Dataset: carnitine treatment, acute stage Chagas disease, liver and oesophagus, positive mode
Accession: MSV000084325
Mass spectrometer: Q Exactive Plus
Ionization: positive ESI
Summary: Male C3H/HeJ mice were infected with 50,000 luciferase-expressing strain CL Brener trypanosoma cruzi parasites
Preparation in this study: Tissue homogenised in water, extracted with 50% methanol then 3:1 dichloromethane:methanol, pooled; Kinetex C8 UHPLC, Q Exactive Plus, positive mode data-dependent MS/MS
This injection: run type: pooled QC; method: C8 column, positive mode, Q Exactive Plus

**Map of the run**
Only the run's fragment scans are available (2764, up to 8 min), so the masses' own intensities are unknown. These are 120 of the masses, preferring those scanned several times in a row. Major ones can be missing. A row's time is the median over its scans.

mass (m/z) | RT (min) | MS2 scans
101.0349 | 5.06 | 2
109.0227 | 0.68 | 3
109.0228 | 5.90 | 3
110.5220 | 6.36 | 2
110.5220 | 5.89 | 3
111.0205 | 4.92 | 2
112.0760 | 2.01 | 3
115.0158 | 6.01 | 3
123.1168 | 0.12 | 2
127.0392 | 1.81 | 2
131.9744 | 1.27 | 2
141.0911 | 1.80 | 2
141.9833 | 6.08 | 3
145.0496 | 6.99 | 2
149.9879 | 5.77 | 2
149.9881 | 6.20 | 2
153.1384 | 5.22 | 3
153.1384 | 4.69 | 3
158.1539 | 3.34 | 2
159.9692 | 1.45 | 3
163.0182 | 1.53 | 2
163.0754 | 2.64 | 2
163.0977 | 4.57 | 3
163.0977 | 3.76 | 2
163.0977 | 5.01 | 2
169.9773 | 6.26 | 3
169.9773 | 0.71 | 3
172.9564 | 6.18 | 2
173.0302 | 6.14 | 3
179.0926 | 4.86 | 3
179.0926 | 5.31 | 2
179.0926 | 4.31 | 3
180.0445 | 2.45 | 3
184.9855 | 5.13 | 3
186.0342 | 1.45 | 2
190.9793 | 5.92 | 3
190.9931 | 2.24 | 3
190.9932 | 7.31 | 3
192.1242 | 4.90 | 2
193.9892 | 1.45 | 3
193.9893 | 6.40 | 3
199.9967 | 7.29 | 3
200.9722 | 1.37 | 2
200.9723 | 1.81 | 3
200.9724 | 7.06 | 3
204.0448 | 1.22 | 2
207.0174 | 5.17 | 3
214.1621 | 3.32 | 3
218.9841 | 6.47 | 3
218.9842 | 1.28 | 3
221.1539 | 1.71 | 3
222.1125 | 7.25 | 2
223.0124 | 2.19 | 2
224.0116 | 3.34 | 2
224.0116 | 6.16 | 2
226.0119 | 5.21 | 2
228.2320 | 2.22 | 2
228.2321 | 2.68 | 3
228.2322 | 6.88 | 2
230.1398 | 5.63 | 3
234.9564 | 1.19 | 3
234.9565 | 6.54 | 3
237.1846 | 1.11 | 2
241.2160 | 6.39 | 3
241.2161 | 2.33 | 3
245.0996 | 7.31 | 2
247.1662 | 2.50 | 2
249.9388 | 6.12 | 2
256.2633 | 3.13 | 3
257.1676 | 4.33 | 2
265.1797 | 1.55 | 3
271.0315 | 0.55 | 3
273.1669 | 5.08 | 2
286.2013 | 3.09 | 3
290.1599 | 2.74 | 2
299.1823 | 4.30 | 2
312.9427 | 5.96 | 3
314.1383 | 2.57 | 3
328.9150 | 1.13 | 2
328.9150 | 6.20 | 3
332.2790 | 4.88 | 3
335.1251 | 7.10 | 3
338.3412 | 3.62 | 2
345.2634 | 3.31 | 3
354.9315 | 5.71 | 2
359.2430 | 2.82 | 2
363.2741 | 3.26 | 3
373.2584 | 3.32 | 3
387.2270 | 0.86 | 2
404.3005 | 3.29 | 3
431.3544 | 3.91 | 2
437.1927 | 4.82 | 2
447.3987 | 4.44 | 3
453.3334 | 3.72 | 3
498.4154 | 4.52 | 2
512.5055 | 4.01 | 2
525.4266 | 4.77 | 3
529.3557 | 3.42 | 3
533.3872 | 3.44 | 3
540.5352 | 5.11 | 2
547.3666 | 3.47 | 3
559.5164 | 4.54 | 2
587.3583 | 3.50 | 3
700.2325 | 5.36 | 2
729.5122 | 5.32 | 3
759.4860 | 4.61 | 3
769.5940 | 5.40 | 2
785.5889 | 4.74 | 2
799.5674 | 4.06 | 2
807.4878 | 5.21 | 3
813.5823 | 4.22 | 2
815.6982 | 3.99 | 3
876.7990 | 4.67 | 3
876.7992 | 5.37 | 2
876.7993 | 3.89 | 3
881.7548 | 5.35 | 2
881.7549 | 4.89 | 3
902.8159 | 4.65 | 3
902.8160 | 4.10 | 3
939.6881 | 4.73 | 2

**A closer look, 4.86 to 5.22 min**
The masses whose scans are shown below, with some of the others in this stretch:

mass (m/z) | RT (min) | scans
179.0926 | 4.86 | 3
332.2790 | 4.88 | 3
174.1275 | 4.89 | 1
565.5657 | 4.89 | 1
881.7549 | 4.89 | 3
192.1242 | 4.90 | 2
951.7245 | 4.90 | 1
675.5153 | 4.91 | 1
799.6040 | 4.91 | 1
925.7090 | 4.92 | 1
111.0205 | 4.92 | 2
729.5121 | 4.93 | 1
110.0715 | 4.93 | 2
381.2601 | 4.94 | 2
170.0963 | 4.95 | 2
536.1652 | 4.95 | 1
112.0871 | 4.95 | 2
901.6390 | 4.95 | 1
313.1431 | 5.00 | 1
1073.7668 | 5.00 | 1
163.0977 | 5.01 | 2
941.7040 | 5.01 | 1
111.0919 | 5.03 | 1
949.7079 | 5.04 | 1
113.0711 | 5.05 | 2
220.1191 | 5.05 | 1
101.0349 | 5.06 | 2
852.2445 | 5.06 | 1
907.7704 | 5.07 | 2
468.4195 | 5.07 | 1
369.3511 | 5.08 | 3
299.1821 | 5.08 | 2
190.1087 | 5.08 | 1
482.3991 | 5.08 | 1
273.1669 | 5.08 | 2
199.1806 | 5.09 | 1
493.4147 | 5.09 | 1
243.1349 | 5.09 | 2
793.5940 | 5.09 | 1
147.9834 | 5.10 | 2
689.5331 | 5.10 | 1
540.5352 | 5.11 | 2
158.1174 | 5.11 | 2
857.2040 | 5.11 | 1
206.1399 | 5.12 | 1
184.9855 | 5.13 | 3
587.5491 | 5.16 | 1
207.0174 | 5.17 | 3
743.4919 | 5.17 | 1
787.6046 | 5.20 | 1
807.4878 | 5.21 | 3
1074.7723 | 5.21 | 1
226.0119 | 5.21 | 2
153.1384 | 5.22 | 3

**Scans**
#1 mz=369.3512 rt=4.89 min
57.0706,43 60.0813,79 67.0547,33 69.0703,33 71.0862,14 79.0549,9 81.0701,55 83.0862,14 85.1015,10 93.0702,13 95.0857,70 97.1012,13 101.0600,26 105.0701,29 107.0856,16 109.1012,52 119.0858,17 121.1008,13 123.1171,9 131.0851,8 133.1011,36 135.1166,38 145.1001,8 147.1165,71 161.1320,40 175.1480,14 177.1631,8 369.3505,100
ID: Composition C27H45+; not identified further.
Peaks: 57.0706: C4H9+; 67.0547: C5H7+; 69.0703: C5H9+; 71.0862: C5H11+; 79.0549: C6H7+; 81.0701: C6H9+; 83.0862: C6H11+; 85.1015: C6H13+; 93.0702: C7H9+; 95.0857: C7H11+; 97.1012: C7H13+; 105.0701: C8H9+; 107.0856: C8H11+; 109.1012: C8H13+; 119.0858: C9H11+; 121.1008: C9H13+; 123.1171: C9H15+; 131.0851: C10H11+; 133.1011: C10H13+; 135.1166: C10H15+; 147.1165: C11H15+; 161.1320: C12H17+; 175.1480: C13H19+; 177.1631: C13H21+; 369.3505: C27H45+ (precursor)
Possible structures (probability): Cholestan-3-One, CC(C)CCCC(C)C1CCC2C3CCC4CC(=O)CCC4(C)C3CCC12C as [M+H-H2O]+ (18%); 5-beta-cholestan-3-beta,6-beta-diol, CC(C)CCCC(C)C1CCC2C3CC(O)C4CC(O)CCC4(C)C3CCC12C as [M+H-2H2O]+ (7%); 5beta-cholestane-3alpha,7alpha-diol, CC(C)CCCC(C)C1CCC2C3C(O)CC4CC(O)CCC4(C)C3CCC12C as [M+H-2H2O]+ (6%); 5alpha-Hydroxycholesterol, CC(C)CCCC(C)C1CCC2C3CCC4(O)CC(O)CCC4(C)C3CCC12C as [M+H-2H2O]+ (6%); CC(C)CCCC(C)C1CCC2C3CCC4CC(O)CC(O)C4(C)C3CCC12C as [M+H-2H2O]+ (5%); something else (58%)

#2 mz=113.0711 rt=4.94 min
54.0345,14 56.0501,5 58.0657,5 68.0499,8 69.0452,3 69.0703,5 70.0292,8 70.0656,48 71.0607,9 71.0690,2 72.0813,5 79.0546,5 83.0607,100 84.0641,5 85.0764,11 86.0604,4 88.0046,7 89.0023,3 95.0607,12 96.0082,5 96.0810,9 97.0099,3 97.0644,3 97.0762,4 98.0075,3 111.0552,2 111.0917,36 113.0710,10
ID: C5H9N2O+; most likely C5H8N2O as [M+H]+. No structure assigned.
Peaks: 54.0345: C3H4N+ (loss of C2H5NO); 56.0501: C3H6N+ (loss of C2H3NO); 58.0657: C3H8N+ (loss of C2HNO); 68.0499: C4H6N+ (loss of CH3NO); 70.0292: C3H4NO+ (loss of C2H5N); 70.0656: C4H8N+ (loss of HNCO); 71.0607: C3H7N2+ (loss of C2H2O); 83.0607: C4H7N2+ (loss of CH2O); 85.0764: C4H9N2+ (loss of CO); 86.0604: C4H8NO+ (loss of HCN); 95.0607: C5H7N2+ (loss of H2O); 113.0710: C5H9N2O+ (precursor)
Possible structures for C5H8N2O [M+H]+ (probability): 2H-pyrimidin-1-ylmethanol, OCN1C=CC=NC1 (5%); 3-(2-oxoethylamino)propanenitrile, N#CCCNCC=O (5%); something else (90%)

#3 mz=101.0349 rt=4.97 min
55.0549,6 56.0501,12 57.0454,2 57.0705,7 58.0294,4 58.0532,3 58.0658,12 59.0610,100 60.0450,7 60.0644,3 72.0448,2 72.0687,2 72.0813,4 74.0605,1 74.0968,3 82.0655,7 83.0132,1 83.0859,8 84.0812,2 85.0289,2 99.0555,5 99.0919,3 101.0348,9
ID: C3H5N2O2+; most likely C3H4N2O2 as [M+H]+. No structure assigned. Some main peaks are unassigned, so the spectrum may be mixed.

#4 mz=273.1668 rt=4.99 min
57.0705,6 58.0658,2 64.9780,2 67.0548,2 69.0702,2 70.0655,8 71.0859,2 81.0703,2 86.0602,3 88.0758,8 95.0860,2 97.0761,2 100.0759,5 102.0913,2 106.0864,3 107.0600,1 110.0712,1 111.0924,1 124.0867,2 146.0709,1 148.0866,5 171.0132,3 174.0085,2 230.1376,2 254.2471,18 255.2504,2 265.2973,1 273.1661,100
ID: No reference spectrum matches. No confident formula. By mass alone: 148.0866 C8H10N3+, 124.0867 C6H10N3+, 110.0712 C5H8N3+, 107.0600 C6H7N2+, 106.0864 C4H12NO2+, 102.0913 C5H12NO+, 100.0759 C5H10NO+, 97.0761 C5H9N2+, 95.0860 C7H11+, 88.0758 C4H10NO+, 86.0602 C4H8NO+, 81.0703 C6H9+, 71.0859 C5H11+, 70.0655 C4H8N+, 69.0702 C5H9+, 67.0548 C5H7+, 58.0658 C3H8N+, 57.0705 C4H9+. Possible markers: 70.0655 (proline immonium).

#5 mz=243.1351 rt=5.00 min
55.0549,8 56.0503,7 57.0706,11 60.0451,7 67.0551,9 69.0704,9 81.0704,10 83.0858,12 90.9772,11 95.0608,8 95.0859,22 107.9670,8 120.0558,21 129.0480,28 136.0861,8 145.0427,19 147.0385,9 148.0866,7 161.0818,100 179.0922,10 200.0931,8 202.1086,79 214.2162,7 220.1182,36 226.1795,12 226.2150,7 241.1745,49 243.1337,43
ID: Composition C12H15N6+; not identified further. Another ion of the same compound would help confirm this.
Peaks: 55.0549: C4H7+; 56.0503: C3H6N+; 57.0706: C4H9+; 67.0551: C5H7+; 69.0704: C5H9+; 81.0704: C6H9+; 83.0858: C6H11+; 95.0608: C5H7N2+; 95.0859: C7H11+; 120.0558: C6H6N3+; 136.0861: C7H10N3+; 148.0866: C8H10N3+ (loss of C4H5N3); 161.0818: C8H9N4+ (loss of C4H6N2); 200.0931: C10H10N5+ (loss of C2H5N); 202.1086: C10H12N5+ (loss of C2H3N); 243.1337: C12H15N6+ (precursor)

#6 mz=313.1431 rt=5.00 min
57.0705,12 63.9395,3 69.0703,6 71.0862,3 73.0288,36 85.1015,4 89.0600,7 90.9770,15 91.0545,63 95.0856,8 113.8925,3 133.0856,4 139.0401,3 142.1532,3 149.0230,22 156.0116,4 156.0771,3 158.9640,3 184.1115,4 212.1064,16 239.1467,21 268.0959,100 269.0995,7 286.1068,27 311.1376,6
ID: [M+H]+ of C19H20O4; a weak lead is Benzyl butyl phthalate, CCCCOC(=O)c1ccccc1C(=O)OCc1ccccc1 or something close to it.

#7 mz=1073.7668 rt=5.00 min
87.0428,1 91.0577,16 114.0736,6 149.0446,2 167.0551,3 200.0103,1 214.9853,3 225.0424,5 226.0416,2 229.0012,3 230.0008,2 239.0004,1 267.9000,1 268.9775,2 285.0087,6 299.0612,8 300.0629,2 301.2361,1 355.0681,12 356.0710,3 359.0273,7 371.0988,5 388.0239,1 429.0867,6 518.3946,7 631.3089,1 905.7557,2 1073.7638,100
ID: Reads as siloxane background ion.

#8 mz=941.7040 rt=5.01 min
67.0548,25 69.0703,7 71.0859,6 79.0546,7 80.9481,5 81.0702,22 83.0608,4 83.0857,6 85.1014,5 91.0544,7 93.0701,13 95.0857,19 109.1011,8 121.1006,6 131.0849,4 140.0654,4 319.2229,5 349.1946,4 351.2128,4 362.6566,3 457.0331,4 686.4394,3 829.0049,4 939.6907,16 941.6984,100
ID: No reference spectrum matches. No confident formula. By mass alone: 131.0849 C10H11+, 121.1006 C9H13+, 109.1011 C8H13+, 95.0857 C7H11+, 93.0701 C7H9+, 91.0544 C7H7+, 85.1014 C6H13+, 83.0857 C6H11+, 83.0608 C4H7N2+, 81.0702 C6H9+, 79.0546 C6H7+, 71.0859 C5H11+, 69.0703 C5H9+, 67.0548 C5H7+. Possible markers: 91.0544 (benzyl or tropylium).

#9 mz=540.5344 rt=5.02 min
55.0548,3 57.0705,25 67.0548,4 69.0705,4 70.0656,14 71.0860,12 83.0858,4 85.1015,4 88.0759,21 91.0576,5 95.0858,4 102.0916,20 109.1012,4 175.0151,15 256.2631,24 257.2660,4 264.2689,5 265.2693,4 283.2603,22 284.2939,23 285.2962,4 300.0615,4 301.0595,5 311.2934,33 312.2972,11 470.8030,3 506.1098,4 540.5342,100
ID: Composition C34H70NO3+; not identified further.
Peaks: 55.0548: C4H7+; 57.0705: C4H9+; 67.0548: C5H7+; 69.0705: C5H9+; 70.0656: C4H8N+; 71.0860: C5H11+; 83.0858: C6H11+; 85.1015: C6H13+; 88.0759: C4H10NO+; 95.0858: C7H11+; 102.0916: C5H12NO+; 109.1012: C8H13+; 256.2631: C16H34NO+; 264.2689: C18H34N+; 284.2939: C18H38NO+; 311.2934: C20H39O2+; 540.5342: C34H70NO3+ (precursor)
Possible structures for C34H69NO3 [M+H]+ (probability): N-(16,18-dihydroxyoctadecyl)hexadecanamide, CCCCCCCCCCCCCCCC(=O)NCCCCCCCCCCCCCCCC(O)CCO (9%); 2-[dodecyl(2-hydroxyethyl)amino]ethyl octadecanoate, CCCCCCCCCCCCCCCCCC(=O)OCCN(CCO)CCCCCCCCCCCC (7%); something else (84%)

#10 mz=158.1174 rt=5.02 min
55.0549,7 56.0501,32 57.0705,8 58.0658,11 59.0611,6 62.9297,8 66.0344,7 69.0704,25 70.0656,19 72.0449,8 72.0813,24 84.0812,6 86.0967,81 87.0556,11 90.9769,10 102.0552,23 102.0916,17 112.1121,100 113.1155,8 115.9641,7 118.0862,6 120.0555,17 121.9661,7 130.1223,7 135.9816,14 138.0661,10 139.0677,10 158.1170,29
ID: C8H16NO2+; most likely C8H15NO2 as [M+H]+. No structure assigned.
Peaks: 55.0549: C4H7+; 56.0501: C3H6N+; 57.0705: C4H9+; 58.0658: C3H8N+; 66.0344: C4H4N+; 69.0704: C5H9+ (loss of C3H7NO2); 70.0656: C4H8N+ (loss of C4H8O2); 72.0449: C3H6NO+ (loss of C5H10O); 72.0813: C4H10N+ (loss of C4H6O2); 84.0812: C5H10N+ (loss of C3H6O2); 86.0967: C5H12N+ (loss of C3H4O2); 102.0552: C4H8NO2+ (loss of C4H8); 102.0916: C5H12NO+ (loss of C3H4O); 112.1121: C7H14N+ (loss of CH2O2); 118.0862: C5H12NO2+ (loss of C3H4); 130.1223: C7H16NO+ (loss of CO); 158.1170: C8H16NO2+ (precursor)
Possible structures for C8H15NO2 [M+H]+ (probability): 2-(ethenylamino)-4-methylpentanoic acid, C=CNC(CC(C)C)C(=O)O (12%); 2-methyl-4-(2-methylpropyl)-1,3-oxazolidin-5-one, CC(C)CC1NC(C)OC1=O (4%); something else (84%)

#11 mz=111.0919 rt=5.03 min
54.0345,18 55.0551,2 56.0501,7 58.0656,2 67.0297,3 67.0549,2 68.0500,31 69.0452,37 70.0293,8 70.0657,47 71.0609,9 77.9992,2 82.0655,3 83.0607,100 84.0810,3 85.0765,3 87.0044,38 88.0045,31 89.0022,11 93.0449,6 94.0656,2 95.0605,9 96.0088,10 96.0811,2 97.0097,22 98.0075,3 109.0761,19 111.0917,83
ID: Composition C6H11N2+; not identified further.
Peaks: 54.0345: C3H4N+ (loss of C3H7N); 56.0501: C3H6N+ (loss of C3H5N); 68.0500: C4H6N+ (loss of C2H5N); 69.0452: C3H5N2+ (loss of C3H6); 70.0657: C4H8N+ (loss of C2H3N); 71.0609: C3H7N2+ (loss of C3H4); 83.0607: C4H7N2+ (loss of C2H4); 95.0605: C5H7N2+ (loss of CH4); 111.0917: C6H11N2+ (precursor)

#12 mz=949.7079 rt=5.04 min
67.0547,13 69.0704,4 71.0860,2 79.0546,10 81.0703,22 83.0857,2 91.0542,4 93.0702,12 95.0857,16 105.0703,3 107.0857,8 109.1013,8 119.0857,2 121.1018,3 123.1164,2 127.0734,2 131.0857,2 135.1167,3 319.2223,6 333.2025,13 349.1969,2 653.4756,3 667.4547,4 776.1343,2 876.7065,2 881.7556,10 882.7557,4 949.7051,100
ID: Ion formula probably C57H98NaO9+.
Peaks: 67.0547: C5H7+; 69.0704: C5H9+; 71.0860: C5H11+; 79.0546: C6H7+; 81.0703: C6H9+; 83.0857: C6H11+; 91.0542: C7H7+; 93.0702: C7H9+; 95.0857: C7H11+; 105.0703: C8H9+; 107.0857: C8H11+; 109.1013: C8H13+; 119.0857: C9H11+; 121.1018: C9H13+; 123.1164: C9H15+; 127.0734: C5H12NaO2+; 131.0857: C10H11+; 135.1167: C10H15+; 333.2025: C18H30NaO4+; 349.1969: C18H30NaO5+; 949.7051: C57H98NaO9+ (precursor)

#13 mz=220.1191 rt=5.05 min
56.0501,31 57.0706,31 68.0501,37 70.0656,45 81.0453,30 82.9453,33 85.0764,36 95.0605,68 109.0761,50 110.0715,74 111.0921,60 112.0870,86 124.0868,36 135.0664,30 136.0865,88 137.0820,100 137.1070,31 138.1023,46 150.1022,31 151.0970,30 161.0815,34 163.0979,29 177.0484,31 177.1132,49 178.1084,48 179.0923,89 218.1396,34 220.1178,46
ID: Ion formula probably C10H14N5O+.
Peaks: 56.0501: C3H6N+; 57.0706: C4H9+; 68.0501: C4H6N+; 70.0656: C4H8N+; 81.0453: C4H5N2+; 85.0764: C4H9N2+; 95.0605: C5H7N2+; 109.0761: C6H9N2+; 110.0715: C5H8N3+; 111.0921: C6H11N2+; 112.0870: C5H10N3+; 124.0868: C6H10N3+ (loss of C4H4N2O); 135.0664: C6H7N4+ (loss of C4H7NO); 136.0865: C7H10N3+ (loss of C3H4N2O); 137.0820: C6H9N4+ (loss of C4H5NO); 137.1070: C8H13N2+ (loss of C2HN3O); 138.1023: C7H12N3+ (loss of C3H2N2O); 150.1022: C8H12N3+ (loss of C2H2N2O); 151.0970: C7H11N4+ (loss of C3H3NO); 161.0815: C8H9N4+ (loss of C2H5NO); 163.0979: C8H11N4+ (loss of C2H3NO); 178.1084: C8H12N5+ (loss of C2H2O); 179.0923: C8H11N4O+ (loss of C2H3N); 220.1178: C10H14N5O+ (precursor)

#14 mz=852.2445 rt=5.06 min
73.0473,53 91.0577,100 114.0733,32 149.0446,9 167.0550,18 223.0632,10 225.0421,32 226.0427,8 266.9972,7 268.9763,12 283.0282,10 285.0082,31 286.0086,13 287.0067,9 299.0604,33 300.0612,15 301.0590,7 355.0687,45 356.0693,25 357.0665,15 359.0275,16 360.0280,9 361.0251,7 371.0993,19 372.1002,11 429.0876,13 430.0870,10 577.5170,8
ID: Reads as siloxane background ion.

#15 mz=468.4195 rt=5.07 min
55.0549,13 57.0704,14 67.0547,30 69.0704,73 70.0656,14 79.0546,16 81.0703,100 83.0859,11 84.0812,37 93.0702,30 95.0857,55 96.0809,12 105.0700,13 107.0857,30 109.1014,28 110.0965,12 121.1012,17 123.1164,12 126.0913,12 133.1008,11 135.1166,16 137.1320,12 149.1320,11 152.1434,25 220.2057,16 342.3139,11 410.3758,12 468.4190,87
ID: C32H54NO+; most likely C32H53NO as [M+H]+. No structure assigned.
Peaks: 55.0549: C4H7+; 57.0704: C4H9+; 67.0547: C5H7+; 69.0704: C5H9+; 70.0656: C4H8N+; 79.0546: C6H7+; 81.0703: C6H9+; 83.0859: C6H11+; 84.0812: C5H10N+; 93.0702: C7H9+; 95.0857: C7H11+; 96.0809: C6H10N+; 105.0700: C8H9+; 107.0857: C8H11+; 109.1014: C8H13+; 110.0965: C7H12N+; 121.1012: C9H13+; 123.1164: C9H15+; 126.0913: C7H12NO+; 133.1008: C10H13+; 135.1166: C10H15+; 137.1320: C10H17+; 149.1320: C11H17+; 152.1434: C10H18N+; 220.2057: C15H26N+; 342.3139: C24H40N+; 468.4190: C32H54NO+ (precursor)

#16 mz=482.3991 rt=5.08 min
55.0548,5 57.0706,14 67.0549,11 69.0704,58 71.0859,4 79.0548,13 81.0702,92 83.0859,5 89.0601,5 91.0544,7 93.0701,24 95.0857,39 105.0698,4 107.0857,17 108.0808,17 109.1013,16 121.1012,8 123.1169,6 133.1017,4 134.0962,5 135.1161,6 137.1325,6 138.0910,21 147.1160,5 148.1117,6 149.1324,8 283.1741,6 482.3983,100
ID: Formula only (level 4): ion C32H52NO2+; adduct uncertain.
Peaks: 55.0548: C4H7+; 57.0706: C4H9+; 67.0549: C5H7+; 69.0704: C5H9+; 71.0859: C5H11+; 79.0548: C6H7+; 81.0702: C6H9+; 83.0859: C6H11+; 91.0544: C7H7+; 93.0701: C7H9+; 95.0857: C7H11+; 105.0698: C8H9+; 107.0857: C8H11+; 108.0808: C7H10N+; 109.1013: C8H13+; 121.1012: C9H13+; 123.1169: C9H15+; 133.1017: C10H13+; 134.0962: C9H12N+; 135.1161: C10H15+; 137.1325: C10H17+; 138.0910: C8H12NO+; 147.1160: C11H15+; 148.1117: C10H14N+; 149.1324: C11H17+; 482.3983: C32H52NO2+ (precursor)

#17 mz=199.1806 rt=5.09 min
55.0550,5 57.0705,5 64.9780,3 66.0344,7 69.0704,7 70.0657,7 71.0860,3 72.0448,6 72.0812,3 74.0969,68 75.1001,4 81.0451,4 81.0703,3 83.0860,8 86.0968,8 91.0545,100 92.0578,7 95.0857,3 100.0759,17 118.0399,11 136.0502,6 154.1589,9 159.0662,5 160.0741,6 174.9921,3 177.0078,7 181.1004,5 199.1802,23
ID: Ion formula probably C11H23N2O+. The call may need more than this one scan.
Peaks: 55.0550: C4H7+; 57.0705: C4H9+; 66.0344: C4H4N+; 69.0704: C5H9+; 70.0657: C4H8N+; 72.0448: C3H6NO+; 74.0969: C4H12N+; 81.0451: C4H5N2+; 83.0860: C6H11+; 86.0968: C5H12N+; 91.0545: C7H7+; 100.0759: C5H10NO+ (loss of C6H13N); 154.1589: C10H20N+ (loss of CH3NO); 199.1802: C11H23N2O+ (precursor)
Possible structures for C11H22N2O [M+H]+ (probability): 3-cyclohexyl-1,1-diethylurea, CCN(CC)C(=O)NC1CCCCC1 (30%); 3-(cyclopentylmethyl)-1,1-diethylurea, CCN(CC)C(=O)NCC1CCCC1 (4%); something else (66%)

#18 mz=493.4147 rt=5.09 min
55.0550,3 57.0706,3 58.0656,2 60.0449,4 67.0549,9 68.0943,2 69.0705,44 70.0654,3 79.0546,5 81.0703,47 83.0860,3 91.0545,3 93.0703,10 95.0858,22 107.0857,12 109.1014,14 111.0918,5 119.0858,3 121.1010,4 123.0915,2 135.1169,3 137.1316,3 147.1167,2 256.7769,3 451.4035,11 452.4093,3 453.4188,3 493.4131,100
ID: C33H53N2O+; most likely C33H52N2O as [M+H]+. No structure assigned.
Peaks: 55.0550: C4H7+; 57.0706: C4H9+; 58.0656: C3H8N+; 60.0449: C2H6NO+; 67.0549: C5H7+; 69.0705: C5H9+; 70.0654: C4H8N+; 79.0546: C6H7+; 81.0703: C6H9+; 83.0860: C6H11+; 91.0545: C7H7+; 93.0703: C7H9+; 95.0858: C7H11+; 107.0857: C8H11+; 109.1014: C8H13+; 111.0918: C6H11N2+; 119.0858: C9H11+; 121.1010: C9H13+; 123.0915: C7H11N2+; 135.1169: C10H15+; 137.1316: C10H17+; 147.1167: C11H15+; 451.4035: C31H51N2+ (loss of C2H2O); 493.4131: C33H53N2O+ (precursor)

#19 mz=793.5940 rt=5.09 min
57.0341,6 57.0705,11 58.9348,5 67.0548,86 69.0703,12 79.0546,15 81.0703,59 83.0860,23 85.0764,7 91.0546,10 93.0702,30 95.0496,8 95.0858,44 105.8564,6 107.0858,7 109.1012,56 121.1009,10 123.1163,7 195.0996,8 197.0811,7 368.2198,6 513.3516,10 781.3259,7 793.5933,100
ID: Ion formula probably C46H83NO7P+. What was isolated is the M+1 isotope of that ion.

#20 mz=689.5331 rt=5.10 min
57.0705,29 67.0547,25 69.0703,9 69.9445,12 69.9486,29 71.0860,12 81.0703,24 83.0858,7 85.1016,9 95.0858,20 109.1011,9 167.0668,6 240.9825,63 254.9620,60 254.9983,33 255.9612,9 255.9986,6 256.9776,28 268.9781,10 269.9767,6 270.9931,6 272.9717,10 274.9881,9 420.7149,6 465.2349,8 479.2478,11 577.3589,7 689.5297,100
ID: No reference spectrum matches. No confident formula. By mass alone: 109.1011 C8H13+, 95.0858 C7H11+, 85.1016 C6H13+, 83.0858 C6H11+, 81.0703 C6H9+, 71.0860 C5H11+, 69.0703 C5H9+, 67.0547 C5H7+, 57.0705 C4H9+.

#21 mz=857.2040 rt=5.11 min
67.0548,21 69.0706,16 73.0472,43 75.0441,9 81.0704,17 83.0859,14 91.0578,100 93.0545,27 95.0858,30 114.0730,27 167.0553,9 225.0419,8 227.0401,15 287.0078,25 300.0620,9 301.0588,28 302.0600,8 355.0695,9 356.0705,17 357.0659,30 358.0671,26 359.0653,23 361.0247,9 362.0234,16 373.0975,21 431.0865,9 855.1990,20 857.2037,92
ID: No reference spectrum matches. No confident formula. By mass alone: 95.0858 C7H11+, 93.0545 C3H9O3+, 83.0859 C6H11+, 81.0704 C6H9+, 75.0441 C3H7O2+, 69.0706 C5H9+, 67.0548 C5H7+.

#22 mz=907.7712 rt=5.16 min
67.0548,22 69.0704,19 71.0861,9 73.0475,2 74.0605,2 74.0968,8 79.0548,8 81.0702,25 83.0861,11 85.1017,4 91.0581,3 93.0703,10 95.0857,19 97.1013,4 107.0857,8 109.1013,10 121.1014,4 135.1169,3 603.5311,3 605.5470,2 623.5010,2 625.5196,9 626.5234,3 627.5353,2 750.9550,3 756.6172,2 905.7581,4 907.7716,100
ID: C57H104NaO6+; most likely C57H104O6 as [M+Na]+. No structure assigned.
Peaks: 67.0548: C5H7+; 69.0704: C5H9+; 71.0861: C5H11+; 79.0548: C6H7+; 81.0702: C6H9+; 83.0861: C6H11+; 85.1017: C6H13+; 93.0703: C7H9+; 95.0857: C7H11+; 97.1013: C7H13+; 107.0857: C8H11+; 109.1013: C8H13+; 121.1014: C9H13+; 135.1169: C10H15+; 603.5311: C37H72NaO4+; 605.5470: C37H74NaO4+; 623.5010: C39H68NaO4+; 907.7716: C57H104NaO6+ (precursor)

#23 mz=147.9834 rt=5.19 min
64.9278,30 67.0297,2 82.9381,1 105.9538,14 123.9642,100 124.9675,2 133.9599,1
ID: Reads as inorganic or metal-containing ion.

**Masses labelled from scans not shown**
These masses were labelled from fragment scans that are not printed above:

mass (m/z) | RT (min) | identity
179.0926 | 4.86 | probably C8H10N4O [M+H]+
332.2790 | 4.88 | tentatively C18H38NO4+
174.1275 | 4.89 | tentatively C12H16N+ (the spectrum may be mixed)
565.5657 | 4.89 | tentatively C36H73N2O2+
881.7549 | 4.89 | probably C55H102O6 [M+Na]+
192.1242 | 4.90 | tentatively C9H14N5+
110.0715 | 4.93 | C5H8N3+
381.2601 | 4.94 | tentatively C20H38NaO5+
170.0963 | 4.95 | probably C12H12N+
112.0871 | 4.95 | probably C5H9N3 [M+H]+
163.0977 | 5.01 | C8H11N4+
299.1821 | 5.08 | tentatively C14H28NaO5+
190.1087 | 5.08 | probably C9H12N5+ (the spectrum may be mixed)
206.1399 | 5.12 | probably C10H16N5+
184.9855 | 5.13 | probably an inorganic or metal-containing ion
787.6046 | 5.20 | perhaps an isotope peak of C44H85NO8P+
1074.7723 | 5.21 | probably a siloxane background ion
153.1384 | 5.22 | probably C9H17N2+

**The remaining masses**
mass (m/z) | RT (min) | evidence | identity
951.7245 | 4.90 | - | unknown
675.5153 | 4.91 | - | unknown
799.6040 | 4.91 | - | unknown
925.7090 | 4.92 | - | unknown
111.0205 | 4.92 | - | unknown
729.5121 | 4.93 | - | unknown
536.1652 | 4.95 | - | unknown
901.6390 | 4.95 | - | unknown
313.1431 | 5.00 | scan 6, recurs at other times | tentatively Benzyl butyl phthalate or an isomer, C19H20O4 [M+H]+, usually a lab contaminant (perhaps background, or a peak's tail)
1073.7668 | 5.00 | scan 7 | probably a siloxane background ion
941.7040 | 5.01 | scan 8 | unknown
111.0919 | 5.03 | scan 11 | C6H11N2+
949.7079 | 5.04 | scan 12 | tentatively C57H98NaO9+
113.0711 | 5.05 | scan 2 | probably C5H8N2O [M+H]+
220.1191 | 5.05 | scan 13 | tentatively C10H14N5O+
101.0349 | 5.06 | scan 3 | probably C3H4N2O2 [M+H]+ (the spectrum may be mixed)
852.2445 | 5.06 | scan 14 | probably a siloxane background ion
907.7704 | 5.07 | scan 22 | probably C57H104O6 [M+Na]+
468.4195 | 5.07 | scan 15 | probably C32H53NO [M+H]+
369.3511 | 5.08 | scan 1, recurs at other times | C27H45+ (perhaps background, or a peak's tail)
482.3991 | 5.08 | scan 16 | C32H52NO2+
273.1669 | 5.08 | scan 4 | unknown
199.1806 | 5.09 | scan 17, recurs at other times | tentatively C11H23N2O+ (perhaps background, or a peak's tail)
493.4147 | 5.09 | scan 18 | probably C33H52N2O [M+H]+
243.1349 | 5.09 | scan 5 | probably C12H15N6+
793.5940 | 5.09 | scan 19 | perhaps an isotope peak of C46H83NO7P+
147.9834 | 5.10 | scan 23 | probably an inorganic or metal-containing ion
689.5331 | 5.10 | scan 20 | unknown
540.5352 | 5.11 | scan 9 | C34H70NO3+
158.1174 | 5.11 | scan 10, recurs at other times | probably C8H15NO2 [M+H]+ (perhaps background, or a peak's tail)
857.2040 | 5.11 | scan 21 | unknown
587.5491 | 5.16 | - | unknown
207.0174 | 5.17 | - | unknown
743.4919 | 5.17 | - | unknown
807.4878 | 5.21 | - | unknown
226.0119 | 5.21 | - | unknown